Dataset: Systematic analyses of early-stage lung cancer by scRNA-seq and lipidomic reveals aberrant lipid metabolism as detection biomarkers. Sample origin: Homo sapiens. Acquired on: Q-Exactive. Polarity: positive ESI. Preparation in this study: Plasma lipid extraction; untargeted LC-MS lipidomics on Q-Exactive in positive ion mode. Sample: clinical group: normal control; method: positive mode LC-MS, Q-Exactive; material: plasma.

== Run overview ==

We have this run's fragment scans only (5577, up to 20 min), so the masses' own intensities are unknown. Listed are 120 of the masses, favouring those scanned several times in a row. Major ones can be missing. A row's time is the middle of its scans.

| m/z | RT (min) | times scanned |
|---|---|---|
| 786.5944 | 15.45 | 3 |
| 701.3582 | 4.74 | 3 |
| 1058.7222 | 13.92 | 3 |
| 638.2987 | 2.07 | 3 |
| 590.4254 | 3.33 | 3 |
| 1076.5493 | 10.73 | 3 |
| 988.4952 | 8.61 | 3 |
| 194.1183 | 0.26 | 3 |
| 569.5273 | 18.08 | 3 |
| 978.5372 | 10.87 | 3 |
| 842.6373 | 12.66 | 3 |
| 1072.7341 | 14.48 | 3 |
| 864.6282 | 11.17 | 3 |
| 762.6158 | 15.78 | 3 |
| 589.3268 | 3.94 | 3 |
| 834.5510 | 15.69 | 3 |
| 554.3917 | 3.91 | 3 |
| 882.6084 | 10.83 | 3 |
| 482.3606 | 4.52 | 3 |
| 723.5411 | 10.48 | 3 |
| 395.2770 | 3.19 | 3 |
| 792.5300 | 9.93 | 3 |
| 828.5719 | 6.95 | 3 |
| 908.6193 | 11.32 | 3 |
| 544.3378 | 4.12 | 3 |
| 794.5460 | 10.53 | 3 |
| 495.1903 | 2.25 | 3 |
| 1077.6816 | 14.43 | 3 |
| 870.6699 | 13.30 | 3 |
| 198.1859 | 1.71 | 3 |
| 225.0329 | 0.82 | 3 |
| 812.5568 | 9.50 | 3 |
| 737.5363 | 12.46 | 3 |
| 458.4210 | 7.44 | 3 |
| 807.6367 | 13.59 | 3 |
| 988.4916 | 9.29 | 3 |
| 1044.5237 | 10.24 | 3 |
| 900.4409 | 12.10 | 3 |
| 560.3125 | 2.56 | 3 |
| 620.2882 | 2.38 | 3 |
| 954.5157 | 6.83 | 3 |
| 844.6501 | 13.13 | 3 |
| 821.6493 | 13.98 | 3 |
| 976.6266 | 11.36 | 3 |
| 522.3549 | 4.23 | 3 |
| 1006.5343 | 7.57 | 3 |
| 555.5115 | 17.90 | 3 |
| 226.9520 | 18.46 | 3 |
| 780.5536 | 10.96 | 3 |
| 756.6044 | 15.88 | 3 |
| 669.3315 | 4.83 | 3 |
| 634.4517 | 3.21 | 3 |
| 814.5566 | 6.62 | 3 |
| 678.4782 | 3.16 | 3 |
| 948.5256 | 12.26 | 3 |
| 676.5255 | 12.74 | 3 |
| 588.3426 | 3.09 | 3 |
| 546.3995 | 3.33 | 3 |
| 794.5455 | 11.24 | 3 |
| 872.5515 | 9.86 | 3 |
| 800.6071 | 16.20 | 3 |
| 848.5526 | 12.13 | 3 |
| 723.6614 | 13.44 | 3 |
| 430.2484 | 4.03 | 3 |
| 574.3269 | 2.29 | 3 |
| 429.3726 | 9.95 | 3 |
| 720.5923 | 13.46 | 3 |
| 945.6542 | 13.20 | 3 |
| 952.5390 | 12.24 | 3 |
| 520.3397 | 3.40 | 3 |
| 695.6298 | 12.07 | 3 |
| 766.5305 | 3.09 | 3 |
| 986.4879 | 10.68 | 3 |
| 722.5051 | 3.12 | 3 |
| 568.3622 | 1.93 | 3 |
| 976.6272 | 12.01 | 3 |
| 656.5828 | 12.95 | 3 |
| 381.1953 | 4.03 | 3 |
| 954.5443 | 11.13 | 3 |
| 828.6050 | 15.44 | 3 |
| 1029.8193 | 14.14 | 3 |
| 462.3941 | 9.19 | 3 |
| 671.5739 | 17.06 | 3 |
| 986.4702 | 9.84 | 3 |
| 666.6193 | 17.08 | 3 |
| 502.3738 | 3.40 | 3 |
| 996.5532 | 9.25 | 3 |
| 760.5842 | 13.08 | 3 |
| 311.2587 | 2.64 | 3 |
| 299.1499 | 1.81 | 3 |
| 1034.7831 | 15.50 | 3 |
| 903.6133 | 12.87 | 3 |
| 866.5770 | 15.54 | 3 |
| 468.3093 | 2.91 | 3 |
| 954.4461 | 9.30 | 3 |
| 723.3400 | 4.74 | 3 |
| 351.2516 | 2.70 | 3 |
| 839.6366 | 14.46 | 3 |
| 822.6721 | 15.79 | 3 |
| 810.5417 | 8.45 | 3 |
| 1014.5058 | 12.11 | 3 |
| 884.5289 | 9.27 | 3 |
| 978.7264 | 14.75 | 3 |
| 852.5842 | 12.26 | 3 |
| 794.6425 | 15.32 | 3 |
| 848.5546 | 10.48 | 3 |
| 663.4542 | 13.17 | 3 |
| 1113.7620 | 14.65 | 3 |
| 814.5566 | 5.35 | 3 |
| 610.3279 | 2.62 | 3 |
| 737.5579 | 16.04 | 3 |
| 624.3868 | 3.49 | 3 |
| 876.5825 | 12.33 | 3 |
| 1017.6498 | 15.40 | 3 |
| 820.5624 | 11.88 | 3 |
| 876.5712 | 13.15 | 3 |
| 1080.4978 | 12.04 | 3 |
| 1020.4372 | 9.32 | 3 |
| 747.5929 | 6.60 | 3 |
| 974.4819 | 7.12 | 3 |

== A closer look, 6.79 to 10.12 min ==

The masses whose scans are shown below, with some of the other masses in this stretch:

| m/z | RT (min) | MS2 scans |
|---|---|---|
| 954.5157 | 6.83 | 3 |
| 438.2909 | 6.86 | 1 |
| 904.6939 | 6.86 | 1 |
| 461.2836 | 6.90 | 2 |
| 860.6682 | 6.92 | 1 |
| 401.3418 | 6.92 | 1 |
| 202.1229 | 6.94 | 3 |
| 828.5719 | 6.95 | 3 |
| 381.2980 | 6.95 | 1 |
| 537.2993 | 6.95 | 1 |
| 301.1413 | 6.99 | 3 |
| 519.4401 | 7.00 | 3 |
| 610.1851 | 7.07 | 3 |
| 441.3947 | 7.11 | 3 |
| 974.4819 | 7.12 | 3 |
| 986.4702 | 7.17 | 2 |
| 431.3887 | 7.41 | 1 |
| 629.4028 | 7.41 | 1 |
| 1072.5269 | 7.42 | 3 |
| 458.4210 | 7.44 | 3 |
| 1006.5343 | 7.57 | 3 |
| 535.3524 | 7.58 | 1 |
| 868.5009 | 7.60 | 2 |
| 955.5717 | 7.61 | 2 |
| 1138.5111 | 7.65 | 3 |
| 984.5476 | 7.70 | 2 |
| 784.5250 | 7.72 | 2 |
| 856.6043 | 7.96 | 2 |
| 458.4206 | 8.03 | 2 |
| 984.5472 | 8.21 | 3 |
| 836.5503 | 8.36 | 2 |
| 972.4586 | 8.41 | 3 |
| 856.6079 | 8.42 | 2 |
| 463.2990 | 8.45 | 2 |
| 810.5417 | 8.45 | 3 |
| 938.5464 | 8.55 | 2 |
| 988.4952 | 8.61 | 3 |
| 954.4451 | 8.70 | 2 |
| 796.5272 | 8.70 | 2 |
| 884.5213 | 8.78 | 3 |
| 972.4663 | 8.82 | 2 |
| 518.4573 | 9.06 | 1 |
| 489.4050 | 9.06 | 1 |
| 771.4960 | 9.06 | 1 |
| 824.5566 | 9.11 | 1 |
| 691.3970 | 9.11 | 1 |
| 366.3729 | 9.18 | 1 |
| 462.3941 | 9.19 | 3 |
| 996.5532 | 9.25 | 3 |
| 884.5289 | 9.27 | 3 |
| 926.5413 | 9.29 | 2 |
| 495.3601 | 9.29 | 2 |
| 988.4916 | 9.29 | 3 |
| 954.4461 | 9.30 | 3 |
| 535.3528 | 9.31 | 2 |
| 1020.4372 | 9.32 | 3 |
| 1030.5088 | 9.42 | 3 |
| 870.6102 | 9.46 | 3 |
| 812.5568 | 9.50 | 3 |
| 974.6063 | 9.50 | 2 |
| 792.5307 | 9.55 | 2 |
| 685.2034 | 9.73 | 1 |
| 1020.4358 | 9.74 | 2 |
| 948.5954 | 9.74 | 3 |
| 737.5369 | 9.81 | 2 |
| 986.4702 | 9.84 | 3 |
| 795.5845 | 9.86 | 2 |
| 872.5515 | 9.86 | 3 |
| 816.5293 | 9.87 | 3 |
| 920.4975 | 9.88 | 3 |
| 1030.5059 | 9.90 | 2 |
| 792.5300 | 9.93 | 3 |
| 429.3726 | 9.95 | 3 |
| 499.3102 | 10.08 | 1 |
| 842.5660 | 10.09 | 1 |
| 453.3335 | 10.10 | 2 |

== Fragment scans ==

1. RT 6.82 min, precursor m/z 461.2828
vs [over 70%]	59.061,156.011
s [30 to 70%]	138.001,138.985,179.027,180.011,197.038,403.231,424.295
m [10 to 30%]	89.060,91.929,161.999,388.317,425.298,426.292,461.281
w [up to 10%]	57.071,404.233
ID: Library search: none. Formula: undetermined. Low-mass fragments fit 89.060 C4H9O2+, 59.061 C2H7N2+, 57.071 C4H9+.

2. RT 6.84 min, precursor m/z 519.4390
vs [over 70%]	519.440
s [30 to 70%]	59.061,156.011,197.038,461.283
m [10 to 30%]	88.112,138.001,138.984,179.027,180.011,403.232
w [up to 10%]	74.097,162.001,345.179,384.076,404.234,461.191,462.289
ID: Ion formula probably C31H60NaO4+. This ion alone may not settle the call. Some main peaks are unassigned, so the spectrum may be mixed.

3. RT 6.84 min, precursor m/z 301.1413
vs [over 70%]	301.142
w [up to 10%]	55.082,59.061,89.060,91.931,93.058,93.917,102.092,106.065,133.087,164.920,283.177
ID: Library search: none. Formula: undetermined. Low-mass fragments fit 106.065 C7H8N+, 89.060 C4H9O2+, 59.061 C2H7N2+.

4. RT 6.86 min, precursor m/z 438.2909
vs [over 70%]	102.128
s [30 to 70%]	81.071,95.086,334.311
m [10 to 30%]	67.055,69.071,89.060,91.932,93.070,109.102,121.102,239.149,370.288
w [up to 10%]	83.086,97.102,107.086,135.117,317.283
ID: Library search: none. Formula: undetermined. Low-mass fragments fit 135.117 C10H15+, 121.102 C9H13+, 109.102 C8H13+, 107.086 C8H11+, 102.128 C6H16N+, 97.102 C7H13+, 95.086 C7H11+, 93.070 C7H9+, 89.060 C4H9O2+, 83.086 C6H11+, 81.071 C6H9+, 69.071 C5H9+, 67.055 C5H7+.

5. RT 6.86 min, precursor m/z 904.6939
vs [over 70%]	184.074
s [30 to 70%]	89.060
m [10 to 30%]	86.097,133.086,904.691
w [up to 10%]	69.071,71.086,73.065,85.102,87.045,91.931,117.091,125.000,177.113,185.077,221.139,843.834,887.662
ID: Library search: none. Formula: undetermined. Low-mass fragments fit 89.060 C4H9O2+, 86.097 C5H12N+, 71.086 C5H11+.

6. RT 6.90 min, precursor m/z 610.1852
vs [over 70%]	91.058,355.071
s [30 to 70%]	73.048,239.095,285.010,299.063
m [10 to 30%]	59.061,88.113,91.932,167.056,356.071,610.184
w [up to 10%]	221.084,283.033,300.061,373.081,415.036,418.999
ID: Reads as siloxane background ion. Estimated probability 0.95.

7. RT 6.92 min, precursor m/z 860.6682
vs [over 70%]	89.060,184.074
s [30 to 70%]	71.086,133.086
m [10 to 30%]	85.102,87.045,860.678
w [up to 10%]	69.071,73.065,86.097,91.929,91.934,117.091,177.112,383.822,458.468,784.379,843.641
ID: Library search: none. Formula: undetermined. Low-mass fragments fit 89.060 C4H9O2+, 87.045 C4H7O2+, 86.097 C5H12N+, 85.102 C6H13+, 71.086 C5H11+.

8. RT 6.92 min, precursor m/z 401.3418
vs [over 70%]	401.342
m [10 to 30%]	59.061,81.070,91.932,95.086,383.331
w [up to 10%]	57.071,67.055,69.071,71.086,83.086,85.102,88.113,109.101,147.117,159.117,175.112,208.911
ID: C27H45O2+; most likely C27H44O2 as [M+H]+. No structure assigned. Estimated probability 0.86.
Peak assignments:
57.071 C4H9+
67.055 C5H7+
69.071 C5H9+
71.086 C5H11+
81.070 C6H9+
83.086 C6H11+
85.102 C6H13+
95.086 C7H11+
109.101 C8H13+
147.117 C11H15+
159.117 C12H15+
175.112 C12H15O+
383.331 C27H43O+ loss of H2O
401.342 precursor
Possible structures for C27H44O2 [M+H]+ (probability):
7-Oxocholesterol, CC(C)CCCC(C)C1CCC2C3C(=O)C=C4CC(O)CCC4(C)C3CCC12C, p=0.48
CC(C)CCCC(C)C1CCC2C3CCC45OC4C(=O)CCC5(C)C3CCC12C, p=0.08
CC(C)CCCC(C)C1CCC2C3C(C=O)=C4CC(O)CCC4(C)C3CCC12C, p=0.05
CC(C)CCCC(C)C1CCC2C3CCC4CC(=O)CCC4(C)C3C(=O)CC12C, p=0.04
CC(C)CCCC(C)C1CCC2C3CCC4CC(=O)C5OC5C4(C)C3CCC12C, p=0.04
none of these, p=0.31

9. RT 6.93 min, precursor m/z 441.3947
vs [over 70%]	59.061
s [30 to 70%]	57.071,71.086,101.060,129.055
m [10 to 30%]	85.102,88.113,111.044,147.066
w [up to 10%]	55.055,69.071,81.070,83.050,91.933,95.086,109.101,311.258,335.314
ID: C27H53O4+; most likely C27H52O4 as [M+H]+. No structure assigned. Estimated probability 0.89. Likely class: Fatty Acyls.
Peak assignments:
55.055 C4H7+
57.071 C4H9+
69.071 C5H9+
71.086 C5H11+
81.070 C6H9+
83.050 C5H7O+
85.102 C6H13+
95.086 C7H11+
101.060 C5H9O2+
109.101 C8H13+
111.044 C6H7O2+
129.055 C6H9O3+
147.066 C6H11O4+
311.258 C19H35O3+
Possible structures for C27H52O4 [M+H]+ (probability):
CCCCCCCCCCCCCOC(=O)CCCCC(=O)OCCCCCCCC (in silico), p=0.14
none of these, p=0.86

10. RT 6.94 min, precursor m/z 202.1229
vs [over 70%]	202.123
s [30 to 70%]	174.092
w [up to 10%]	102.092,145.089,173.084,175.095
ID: [M+H]+ of C13H15NO; best candidate, uncertain: 6-ethoxy-2,4-dimethylquinoline, CCOc1ccc2nc(C)cc(C)c2c1. Estimated probability 0.67. Likely class: Quinolines and derivatives.
Peak assignments:
174.092 C11H12NO+ loss of C2H4
202.123 precursor
Possible structures for C13H15NO [M+H]+ (probability):
6-ethoxy-2,4-dimethylquinoline, CCOc1ccc2nc(C)cc(C)c2c1, p=0.67
none of these, p=0.33

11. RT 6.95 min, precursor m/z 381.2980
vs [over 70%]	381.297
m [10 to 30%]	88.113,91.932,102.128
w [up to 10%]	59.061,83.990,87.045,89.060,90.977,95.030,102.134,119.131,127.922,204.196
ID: Ion formula C21H42NaO4+; adduct and structure open. This ion alone may not settle the call.

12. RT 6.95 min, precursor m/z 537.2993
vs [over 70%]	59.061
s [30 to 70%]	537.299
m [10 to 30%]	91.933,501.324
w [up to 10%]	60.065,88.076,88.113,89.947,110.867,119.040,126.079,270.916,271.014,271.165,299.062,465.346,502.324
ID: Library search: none. Formula: undetermined. Mass differences fit HCl to 501.324. Low-mass fragments fit 59.061 C2H7N2+.

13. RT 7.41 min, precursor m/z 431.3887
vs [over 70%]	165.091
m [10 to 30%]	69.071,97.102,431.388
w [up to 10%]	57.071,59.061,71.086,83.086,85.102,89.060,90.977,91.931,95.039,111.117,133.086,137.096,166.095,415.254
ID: [M+H]+ of C29H50O2; a weak lead is alpha-Tocopherol, Cc1c(C)c2c(c(C)c1O)CCC(C)(CCCC(C)CCCC(C)CCCC(C)C)O2 or something close to it. Estimated probability 0.62. Likely class: Prenol lipids.
Peak assignments:
57.071 C4H9+
69.071 C5H9+
71.086 C5H11+
83.086 C6H11+
97.102 C7H13+
111.117 C8H15+
165.091 C10H13O2+
431.388 precursor

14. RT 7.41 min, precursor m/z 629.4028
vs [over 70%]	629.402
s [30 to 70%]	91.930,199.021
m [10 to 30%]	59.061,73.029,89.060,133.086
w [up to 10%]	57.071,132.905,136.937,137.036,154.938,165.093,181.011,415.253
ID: C35H58NaO8+; most likely C35H58O8 as [M+Na]+. No structure assigned. Estimated probability 0.94.
Peak assignments:
57.071 C4H9+
73.029 C3H5O2+
165.093 C10H13O2+
181.011 C6H6NaO5+
199.021 C6H8NaO6+
629.402 precursor

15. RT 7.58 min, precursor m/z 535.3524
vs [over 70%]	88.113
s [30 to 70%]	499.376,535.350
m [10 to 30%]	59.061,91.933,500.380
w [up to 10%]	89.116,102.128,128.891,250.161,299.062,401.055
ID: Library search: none. Formula: undetermined. Mass differences fit HCl to 499.376. Low-mass fragments fit 102.128 C6H16N+, 88.113 C5H14N+, 59.061 C2H7N2+.

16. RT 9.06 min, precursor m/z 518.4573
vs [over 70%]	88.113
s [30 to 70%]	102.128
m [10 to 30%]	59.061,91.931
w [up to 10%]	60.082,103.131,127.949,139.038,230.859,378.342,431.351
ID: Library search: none. Formula: undetermined. Low-mass fragments fit 102.128 C6H16N+, 88.113 C5H14N+, 59.061 C2H7N2+.

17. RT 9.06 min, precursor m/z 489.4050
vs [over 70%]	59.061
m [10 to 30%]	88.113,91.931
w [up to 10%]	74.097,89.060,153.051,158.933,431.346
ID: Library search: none. Tentative formulas, best first: C30H53N2O3+ 0.79. If right, neutral C30H52N2O3, [M+H]+. Assuming C30H53N2O3+: assigned ions: 88.113 C5H14N+, 74.097 C4H12N+, 59.061 C2H7N2+.

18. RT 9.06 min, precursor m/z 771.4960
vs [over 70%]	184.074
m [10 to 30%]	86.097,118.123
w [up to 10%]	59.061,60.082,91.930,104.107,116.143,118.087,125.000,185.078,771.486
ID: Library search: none. Formula: undetermined. Low-mass fragments fit 118.123 C6H16NO+, 86.097 C5H12N+.

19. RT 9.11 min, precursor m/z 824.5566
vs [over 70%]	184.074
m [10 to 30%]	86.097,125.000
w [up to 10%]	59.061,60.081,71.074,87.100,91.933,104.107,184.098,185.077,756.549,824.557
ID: A weak lead: PC 36:2, C44H84NO8P, [M+K]+. This ion alone may not settle the call. Estimated probability 0.68.
Peak assignments:
86.097 C5H12N+
824.557 precursor

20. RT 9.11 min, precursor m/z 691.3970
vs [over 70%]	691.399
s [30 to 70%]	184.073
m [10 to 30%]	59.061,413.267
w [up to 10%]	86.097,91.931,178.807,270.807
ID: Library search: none. Formula: undetermined. Low-mass fragments fit 86.097 C5H12N+, 59.061 C2H7N2+.

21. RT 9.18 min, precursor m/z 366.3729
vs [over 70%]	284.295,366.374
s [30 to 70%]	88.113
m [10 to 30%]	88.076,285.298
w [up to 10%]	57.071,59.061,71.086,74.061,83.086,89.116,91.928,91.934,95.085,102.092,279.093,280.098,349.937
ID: C24H48NO+; most likely C24H47NO as [M+H]+. No structure assigned. Estimated probability 0.74.
Peak assignments:
57.071 C4H9+
83.086 C6H11+
88.076 C4H10NO+
88.113 C5H14N+
102.092 C5H12NO+
284.295 C18H38NO+ loss of C6H10
366.374 precursor

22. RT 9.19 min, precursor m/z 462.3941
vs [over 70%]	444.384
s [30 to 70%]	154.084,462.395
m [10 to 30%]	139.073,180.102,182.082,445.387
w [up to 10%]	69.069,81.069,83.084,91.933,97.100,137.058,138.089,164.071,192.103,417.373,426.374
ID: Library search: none. Tentative formulas, best first: C27H53NNaO3+ 0.08. Mass differences fit H2O to 444.384.

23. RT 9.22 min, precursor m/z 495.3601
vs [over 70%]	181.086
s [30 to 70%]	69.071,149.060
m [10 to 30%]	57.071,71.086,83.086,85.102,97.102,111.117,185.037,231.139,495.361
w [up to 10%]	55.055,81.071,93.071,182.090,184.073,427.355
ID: Ion formula probably C30H52ClO3+. Estimated probability 0.52.
Peak assignments:
55.055 C4H7+
57.071 C4H9+
69.071 C5H9+
71.086 C5H11+
81.071 C6H9+
83.086 C6H11+
85.102 C6H13+
93.071 C7H9+
97.102 C7H13+
111.117 C8H15+
149.060 C9H9O2+
181.086 C10H13O3+
185.037 C9H10ClO2+
231.139 C15H19O2+
495.361 precursor

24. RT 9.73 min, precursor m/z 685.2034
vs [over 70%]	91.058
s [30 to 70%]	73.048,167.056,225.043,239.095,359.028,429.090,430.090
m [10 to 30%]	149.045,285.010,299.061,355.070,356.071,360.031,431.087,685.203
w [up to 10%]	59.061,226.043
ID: Reads as siloxane background ion. Estimated probability 0.95.

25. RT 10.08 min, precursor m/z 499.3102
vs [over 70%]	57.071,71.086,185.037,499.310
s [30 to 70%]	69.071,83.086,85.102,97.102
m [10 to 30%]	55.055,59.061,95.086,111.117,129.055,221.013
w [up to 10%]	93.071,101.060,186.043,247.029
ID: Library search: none. Formula: undetermined. Low-mass fragments fit 111.117 C8H15+, 97.102 C7H13+, 95.086 C7H11+, 93.071 C7H9+, 85.102 C6H13+, 83.086 C6H11+, 71.086 C5H11+, 69.071 C5H9+, 59.061 C2H7N2+, 57.071 C4H9+, 55.055 C4H7+.

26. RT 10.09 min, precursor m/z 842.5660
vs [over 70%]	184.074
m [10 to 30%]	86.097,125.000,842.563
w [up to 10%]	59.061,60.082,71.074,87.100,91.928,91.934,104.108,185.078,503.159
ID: Formula only (level 4): ion C49H81NO8P+; adduct uncertain.
Peak assignments:
86.097 C5H12N+
125.000 C2H6O4P+

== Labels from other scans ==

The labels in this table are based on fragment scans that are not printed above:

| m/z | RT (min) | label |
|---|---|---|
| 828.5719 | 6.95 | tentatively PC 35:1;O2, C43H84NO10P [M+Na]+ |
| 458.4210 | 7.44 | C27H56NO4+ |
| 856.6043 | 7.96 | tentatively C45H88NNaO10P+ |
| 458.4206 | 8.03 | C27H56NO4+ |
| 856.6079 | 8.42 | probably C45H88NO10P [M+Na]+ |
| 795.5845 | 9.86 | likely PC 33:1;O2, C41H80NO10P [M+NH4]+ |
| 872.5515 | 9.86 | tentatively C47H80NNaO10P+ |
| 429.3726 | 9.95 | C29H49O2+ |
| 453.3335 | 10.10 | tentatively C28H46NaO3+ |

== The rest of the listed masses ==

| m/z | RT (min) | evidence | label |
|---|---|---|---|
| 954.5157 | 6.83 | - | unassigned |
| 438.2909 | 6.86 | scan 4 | unassigned |
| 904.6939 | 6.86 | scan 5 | unassigned |
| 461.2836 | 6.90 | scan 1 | unassigned |
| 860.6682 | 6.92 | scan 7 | unassigned |
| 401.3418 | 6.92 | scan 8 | probably C27H44O2 [M+H]+ |
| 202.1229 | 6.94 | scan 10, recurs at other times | tentatively 6-ethoxy-2,4-dimethylquinoline, C13H15NO [M+H]+ (perhaps background, or a peak's tail) |
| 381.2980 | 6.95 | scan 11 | probably C21H42NaO4+ |
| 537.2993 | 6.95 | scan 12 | unassigned |
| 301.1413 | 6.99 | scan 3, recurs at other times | unassigned (perhaps background, or a peak's tail) |
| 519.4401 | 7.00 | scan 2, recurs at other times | tentatively C31H60NaO4+ (the spectrum may be mixed) (perhaps background, or a peak's tail) |
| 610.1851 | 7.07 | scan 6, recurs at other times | probably a siloxane background ion (perhaps background, or a peak's tail) |
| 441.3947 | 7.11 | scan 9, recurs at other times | probably C27H52O4 [M+H]+ (perhaps background, or a peak's tail) |
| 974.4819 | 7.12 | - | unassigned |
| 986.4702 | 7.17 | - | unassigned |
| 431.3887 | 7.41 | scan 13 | tentatively alpha-Tocopherol or an isomer, C29H50O2 [M+H]+ |
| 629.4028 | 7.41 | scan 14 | probably C35H58O8 [M+Na]+ |
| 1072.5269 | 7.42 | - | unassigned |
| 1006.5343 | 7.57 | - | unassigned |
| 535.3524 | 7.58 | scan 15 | unassigned |
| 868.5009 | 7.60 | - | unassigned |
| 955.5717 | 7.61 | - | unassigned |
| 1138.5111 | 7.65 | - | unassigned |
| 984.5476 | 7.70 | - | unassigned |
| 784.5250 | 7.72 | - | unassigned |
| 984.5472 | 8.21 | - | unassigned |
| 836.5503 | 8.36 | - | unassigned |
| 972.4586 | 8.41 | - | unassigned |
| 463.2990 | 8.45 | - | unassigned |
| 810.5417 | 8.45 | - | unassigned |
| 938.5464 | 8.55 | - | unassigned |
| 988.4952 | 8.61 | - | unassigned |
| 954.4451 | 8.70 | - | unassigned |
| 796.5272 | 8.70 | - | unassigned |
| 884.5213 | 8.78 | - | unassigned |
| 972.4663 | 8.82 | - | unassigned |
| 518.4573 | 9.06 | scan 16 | unassigned |
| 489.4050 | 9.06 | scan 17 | unassigned |
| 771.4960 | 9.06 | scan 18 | unassigned |
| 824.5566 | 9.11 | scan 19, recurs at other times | tentatively PC 36:2, C44H84NO8P [M+K]+ (perhaps background, or a peak's tail) |
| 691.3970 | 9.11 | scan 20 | unassigned |
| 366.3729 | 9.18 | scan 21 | probably C24H47NO [M+H]+ |
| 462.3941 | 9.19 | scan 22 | unassigned |
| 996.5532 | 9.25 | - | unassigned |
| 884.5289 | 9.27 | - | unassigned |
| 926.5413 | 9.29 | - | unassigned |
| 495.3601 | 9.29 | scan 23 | tentatively C30H52ClO3+ |
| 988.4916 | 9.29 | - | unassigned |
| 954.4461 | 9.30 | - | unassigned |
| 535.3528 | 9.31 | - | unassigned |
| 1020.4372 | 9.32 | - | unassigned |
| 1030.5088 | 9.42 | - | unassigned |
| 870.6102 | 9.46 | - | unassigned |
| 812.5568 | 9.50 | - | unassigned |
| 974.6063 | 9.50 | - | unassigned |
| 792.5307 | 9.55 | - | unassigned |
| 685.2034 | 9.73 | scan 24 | probably a siloxane background ion |
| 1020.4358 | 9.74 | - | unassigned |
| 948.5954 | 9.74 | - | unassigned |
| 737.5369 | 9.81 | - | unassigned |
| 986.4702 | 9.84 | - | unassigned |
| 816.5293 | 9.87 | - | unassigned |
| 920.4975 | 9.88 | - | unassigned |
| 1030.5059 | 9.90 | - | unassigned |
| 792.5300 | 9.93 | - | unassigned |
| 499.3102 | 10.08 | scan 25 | unassigned |
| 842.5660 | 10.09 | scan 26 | C49H81NO8P+ |